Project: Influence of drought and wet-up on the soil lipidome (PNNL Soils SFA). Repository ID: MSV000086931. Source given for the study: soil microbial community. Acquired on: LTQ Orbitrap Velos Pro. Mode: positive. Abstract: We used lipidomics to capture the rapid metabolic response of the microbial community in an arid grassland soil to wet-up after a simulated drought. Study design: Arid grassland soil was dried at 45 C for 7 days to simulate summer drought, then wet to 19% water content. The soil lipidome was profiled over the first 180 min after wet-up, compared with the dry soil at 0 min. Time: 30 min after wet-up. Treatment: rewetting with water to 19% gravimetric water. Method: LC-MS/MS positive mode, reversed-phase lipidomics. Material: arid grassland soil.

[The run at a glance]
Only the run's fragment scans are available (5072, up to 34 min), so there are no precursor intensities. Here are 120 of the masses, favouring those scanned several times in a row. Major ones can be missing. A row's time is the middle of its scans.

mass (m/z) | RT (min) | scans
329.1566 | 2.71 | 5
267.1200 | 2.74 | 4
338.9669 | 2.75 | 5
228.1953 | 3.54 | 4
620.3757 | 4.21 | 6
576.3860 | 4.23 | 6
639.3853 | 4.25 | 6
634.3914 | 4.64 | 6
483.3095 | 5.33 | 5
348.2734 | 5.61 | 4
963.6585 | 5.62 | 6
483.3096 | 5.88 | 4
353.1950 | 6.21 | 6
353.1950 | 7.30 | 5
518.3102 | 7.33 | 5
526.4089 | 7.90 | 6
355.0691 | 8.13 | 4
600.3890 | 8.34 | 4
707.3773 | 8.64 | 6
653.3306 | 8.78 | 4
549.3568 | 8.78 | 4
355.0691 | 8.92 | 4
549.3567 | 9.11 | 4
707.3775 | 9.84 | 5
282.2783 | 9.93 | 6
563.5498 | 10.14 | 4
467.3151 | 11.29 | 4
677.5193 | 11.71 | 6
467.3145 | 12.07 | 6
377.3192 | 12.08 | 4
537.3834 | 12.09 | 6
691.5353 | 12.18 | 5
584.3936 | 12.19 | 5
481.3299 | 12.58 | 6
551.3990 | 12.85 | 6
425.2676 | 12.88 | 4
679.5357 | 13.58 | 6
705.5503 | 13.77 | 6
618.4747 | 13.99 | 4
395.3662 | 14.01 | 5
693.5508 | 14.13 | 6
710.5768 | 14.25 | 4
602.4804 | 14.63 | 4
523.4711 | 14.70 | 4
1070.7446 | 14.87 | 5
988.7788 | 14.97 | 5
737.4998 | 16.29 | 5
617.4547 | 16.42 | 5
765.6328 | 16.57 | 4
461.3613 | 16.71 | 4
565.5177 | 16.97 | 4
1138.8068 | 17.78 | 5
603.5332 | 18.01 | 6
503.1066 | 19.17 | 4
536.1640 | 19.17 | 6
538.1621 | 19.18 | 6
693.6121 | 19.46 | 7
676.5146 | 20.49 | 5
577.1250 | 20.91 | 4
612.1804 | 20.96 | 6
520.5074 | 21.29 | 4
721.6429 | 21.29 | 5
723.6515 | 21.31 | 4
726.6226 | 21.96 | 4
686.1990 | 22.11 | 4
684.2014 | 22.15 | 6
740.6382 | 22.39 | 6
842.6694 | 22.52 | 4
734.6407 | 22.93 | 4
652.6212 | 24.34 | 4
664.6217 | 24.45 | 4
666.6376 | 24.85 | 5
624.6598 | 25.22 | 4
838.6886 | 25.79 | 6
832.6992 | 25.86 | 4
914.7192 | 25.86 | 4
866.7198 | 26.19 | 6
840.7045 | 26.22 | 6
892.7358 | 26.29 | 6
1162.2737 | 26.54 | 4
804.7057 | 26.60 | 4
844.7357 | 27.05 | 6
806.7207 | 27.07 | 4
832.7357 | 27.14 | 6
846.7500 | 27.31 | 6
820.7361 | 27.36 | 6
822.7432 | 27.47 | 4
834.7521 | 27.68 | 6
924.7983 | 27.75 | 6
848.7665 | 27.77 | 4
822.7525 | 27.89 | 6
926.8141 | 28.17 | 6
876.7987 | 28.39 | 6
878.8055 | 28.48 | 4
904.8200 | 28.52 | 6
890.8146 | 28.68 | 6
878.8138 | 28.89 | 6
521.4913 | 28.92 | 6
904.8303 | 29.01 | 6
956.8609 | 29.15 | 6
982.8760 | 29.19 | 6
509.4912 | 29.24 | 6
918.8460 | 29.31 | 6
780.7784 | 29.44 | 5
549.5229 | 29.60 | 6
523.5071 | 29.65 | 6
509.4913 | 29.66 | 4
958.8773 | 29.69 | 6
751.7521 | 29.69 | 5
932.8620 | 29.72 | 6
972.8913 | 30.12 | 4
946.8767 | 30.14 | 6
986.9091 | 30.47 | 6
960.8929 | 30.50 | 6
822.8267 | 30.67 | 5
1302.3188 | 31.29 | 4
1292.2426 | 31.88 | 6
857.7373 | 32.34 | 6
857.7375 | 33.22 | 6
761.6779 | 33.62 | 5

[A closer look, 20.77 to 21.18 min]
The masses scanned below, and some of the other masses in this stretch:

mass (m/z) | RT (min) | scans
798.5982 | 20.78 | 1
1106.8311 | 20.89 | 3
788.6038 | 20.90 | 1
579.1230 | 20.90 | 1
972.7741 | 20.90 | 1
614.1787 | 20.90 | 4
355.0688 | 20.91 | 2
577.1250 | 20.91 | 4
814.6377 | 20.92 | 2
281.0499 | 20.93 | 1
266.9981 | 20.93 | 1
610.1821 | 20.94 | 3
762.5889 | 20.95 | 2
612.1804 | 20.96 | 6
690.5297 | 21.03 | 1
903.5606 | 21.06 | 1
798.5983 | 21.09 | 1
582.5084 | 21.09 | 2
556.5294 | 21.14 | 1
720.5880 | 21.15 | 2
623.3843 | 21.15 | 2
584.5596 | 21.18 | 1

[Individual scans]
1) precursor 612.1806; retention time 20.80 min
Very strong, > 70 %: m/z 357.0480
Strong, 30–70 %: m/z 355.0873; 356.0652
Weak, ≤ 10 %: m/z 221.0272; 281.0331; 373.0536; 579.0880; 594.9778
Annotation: Likely siloxane background ion. This scan alone may not settle the call.

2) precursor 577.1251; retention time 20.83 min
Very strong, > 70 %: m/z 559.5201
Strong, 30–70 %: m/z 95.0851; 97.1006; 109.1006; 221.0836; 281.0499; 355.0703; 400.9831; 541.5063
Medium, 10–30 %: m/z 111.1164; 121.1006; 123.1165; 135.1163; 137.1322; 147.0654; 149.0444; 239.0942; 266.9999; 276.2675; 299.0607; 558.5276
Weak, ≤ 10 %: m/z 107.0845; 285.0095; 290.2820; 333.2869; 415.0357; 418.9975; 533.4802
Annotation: Small ions: 135.1163 C10H15+, 123.1165 C9H15+, 109.1006 C8H13+, 97.1006 C7H13+, 95.0851 C7H11+. No confident formula. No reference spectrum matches.

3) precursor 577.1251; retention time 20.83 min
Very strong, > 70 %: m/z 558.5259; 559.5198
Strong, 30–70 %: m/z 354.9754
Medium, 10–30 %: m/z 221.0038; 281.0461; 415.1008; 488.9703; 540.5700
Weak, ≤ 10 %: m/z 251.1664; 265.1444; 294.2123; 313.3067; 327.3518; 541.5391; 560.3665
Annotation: Likely siloxane background ion. This scan alone may not settle the call.

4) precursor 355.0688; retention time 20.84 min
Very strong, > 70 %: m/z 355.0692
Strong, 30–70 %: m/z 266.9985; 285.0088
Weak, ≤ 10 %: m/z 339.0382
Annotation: Likely siloxane background ion.

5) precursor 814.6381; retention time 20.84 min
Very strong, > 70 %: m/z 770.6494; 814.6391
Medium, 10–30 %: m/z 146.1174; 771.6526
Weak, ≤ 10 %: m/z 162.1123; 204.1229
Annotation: Precursor loses CO2 to 770.6494. Small ions: 162.1123 C7H16NO3+, 146.1174 C7H16NO2+. No confident formula. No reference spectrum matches.

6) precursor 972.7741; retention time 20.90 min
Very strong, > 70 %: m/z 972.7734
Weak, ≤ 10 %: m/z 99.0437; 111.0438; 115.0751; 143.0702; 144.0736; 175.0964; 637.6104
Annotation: Small ions: 143.0702 C7H11O3+, 115.0751 C6H11O2+, 111.0438 C6H7O2+, 99.0437 C5H7O2+. No confident formula. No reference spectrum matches.

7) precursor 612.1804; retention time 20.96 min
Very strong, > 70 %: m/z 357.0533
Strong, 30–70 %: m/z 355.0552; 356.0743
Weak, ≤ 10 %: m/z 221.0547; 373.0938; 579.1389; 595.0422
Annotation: Likely siloxane background ion. This scan alone may not settle the call.

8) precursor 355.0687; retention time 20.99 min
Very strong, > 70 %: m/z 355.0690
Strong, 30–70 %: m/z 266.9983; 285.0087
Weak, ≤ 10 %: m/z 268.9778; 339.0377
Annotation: Likely siloxane background ion.

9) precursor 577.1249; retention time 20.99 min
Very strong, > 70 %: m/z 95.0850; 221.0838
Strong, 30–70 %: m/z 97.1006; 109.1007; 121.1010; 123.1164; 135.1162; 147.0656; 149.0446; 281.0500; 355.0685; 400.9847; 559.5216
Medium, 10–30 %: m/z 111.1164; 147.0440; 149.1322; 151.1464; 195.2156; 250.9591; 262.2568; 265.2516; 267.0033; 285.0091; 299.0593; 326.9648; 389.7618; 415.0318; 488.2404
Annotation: Small ions: 123.1164 C9H15+, 121.1010 C9H13+, 109.1007 C8H13+, 97.1006 C7H13+, 95.0850 C7H11+. No confident formula. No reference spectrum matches.

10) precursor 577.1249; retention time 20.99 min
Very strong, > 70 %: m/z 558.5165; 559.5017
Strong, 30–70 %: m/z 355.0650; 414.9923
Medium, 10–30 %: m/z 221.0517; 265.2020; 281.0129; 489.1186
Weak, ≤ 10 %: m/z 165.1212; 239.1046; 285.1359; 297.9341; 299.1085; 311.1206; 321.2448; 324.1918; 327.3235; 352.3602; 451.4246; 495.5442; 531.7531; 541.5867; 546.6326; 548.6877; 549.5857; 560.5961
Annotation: Likely siloxane background ion. This scan alone may not settle the call.

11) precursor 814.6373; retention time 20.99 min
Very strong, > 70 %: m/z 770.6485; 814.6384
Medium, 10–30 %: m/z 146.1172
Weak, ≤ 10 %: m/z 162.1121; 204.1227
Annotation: Precursor loses CO2 to 770.6485. Small ions: 162.1121 C7H16NO3+, 146.1172 C7H16NO2+. No confident formula. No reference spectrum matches.

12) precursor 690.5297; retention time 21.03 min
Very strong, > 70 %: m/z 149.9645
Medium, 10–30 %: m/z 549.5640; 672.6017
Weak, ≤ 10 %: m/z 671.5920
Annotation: Likely inorganic or metal-containing ion.

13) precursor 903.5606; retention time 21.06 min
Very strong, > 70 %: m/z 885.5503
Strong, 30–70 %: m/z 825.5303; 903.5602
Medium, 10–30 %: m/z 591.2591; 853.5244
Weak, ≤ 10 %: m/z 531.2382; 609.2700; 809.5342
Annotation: Precursor loses H2O to 885.5503. C55H75N4O7+; most likely C55H74N4O7 as [M+H]+. No structure assigned. Likely class: Tetrapyrroles and derivatives.

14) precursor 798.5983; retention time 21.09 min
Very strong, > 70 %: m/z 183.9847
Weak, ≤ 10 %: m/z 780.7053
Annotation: Best ion formula, uncertain: C45H85NO8P+. This scan alone may not settle the call. Much of the strong signal is not assigned to this ion.

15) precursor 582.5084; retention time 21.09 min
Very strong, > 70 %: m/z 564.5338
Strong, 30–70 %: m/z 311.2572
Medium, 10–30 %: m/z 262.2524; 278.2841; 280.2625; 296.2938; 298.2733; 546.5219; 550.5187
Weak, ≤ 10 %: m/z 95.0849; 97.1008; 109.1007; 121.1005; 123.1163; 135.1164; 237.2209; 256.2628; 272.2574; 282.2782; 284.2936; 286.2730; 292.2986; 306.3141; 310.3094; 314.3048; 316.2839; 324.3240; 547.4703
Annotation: The fragments point to diacylglycerol: DG 16:1_16:1, C35H64O5, [M+NH4]+. Double-bond positions are not determined.

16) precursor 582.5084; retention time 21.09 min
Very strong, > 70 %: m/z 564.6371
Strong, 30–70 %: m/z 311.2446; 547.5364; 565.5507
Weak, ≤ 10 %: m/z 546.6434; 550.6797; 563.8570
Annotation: The ion is C35H68NO5+. This scan alone may not settle the call. Much of the strong signal is not assigned to this ion.

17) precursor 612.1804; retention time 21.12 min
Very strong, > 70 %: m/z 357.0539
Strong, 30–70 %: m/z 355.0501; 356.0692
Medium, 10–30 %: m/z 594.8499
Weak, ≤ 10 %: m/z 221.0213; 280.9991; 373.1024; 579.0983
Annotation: Likely siloxane background ion. This scan alone may not settle the call.

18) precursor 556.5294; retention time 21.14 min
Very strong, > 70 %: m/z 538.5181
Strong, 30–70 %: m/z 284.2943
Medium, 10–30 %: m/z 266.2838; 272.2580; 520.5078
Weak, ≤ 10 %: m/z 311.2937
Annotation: Precursor loses H2O to 538.5181, 2 H2O to 520.5078. Likely the lipid Cer 34:0;O3 (C34H69NO4, [M+H]+).

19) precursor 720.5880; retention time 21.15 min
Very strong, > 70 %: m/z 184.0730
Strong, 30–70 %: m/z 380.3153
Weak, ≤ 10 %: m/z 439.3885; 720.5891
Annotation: ether phosphatidylcholine; PC O-32:0; C40H82NO7P; [M+H]+. Sum composition; the individual chains are not resolved.

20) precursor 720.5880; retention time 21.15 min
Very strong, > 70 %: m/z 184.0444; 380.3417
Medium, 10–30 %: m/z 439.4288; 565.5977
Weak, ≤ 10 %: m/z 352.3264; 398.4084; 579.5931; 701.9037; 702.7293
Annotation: Likely the lipid PC O-32:0 (C40H82NO7P, [M+H]+).

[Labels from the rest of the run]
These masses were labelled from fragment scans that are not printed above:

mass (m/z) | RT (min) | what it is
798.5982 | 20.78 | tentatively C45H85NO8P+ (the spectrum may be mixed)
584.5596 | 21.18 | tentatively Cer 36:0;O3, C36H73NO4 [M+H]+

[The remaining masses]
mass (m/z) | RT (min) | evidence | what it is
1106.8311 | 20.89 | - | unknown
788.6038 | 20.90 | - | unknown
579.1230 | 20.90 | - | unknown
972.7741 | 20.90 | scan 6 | unknown
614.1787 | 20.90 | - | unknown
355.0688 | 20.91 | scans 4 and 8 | probably a siloxane background ion
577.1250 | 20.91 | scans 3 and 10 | probably a siloxane background ion
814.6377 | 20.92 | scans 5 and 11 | unknown
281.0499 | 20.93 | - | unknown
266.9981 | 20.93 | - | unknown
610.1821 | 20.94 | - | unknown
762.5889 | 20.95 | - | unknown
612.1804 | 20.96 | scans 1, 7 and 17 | probably a siloxane background ion
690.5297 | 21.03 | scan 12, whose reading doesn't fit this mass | unknown
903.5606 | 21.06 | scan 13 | probably C55H74N4O7 [M+H]+
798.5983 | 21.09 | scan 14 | tentatively C45H85NO8P+ (the spectrum may be mixed)
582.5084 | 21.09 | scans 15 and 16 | DG 16:1_16:1, C35H64O5 [M+NH4]+
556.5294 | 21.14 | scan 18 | likely Cer 34:0;O3, C34H69NO4 [M+H]+
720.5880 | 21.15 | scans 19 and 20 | PC O-32:0, C40H82NO7P [M+H]+
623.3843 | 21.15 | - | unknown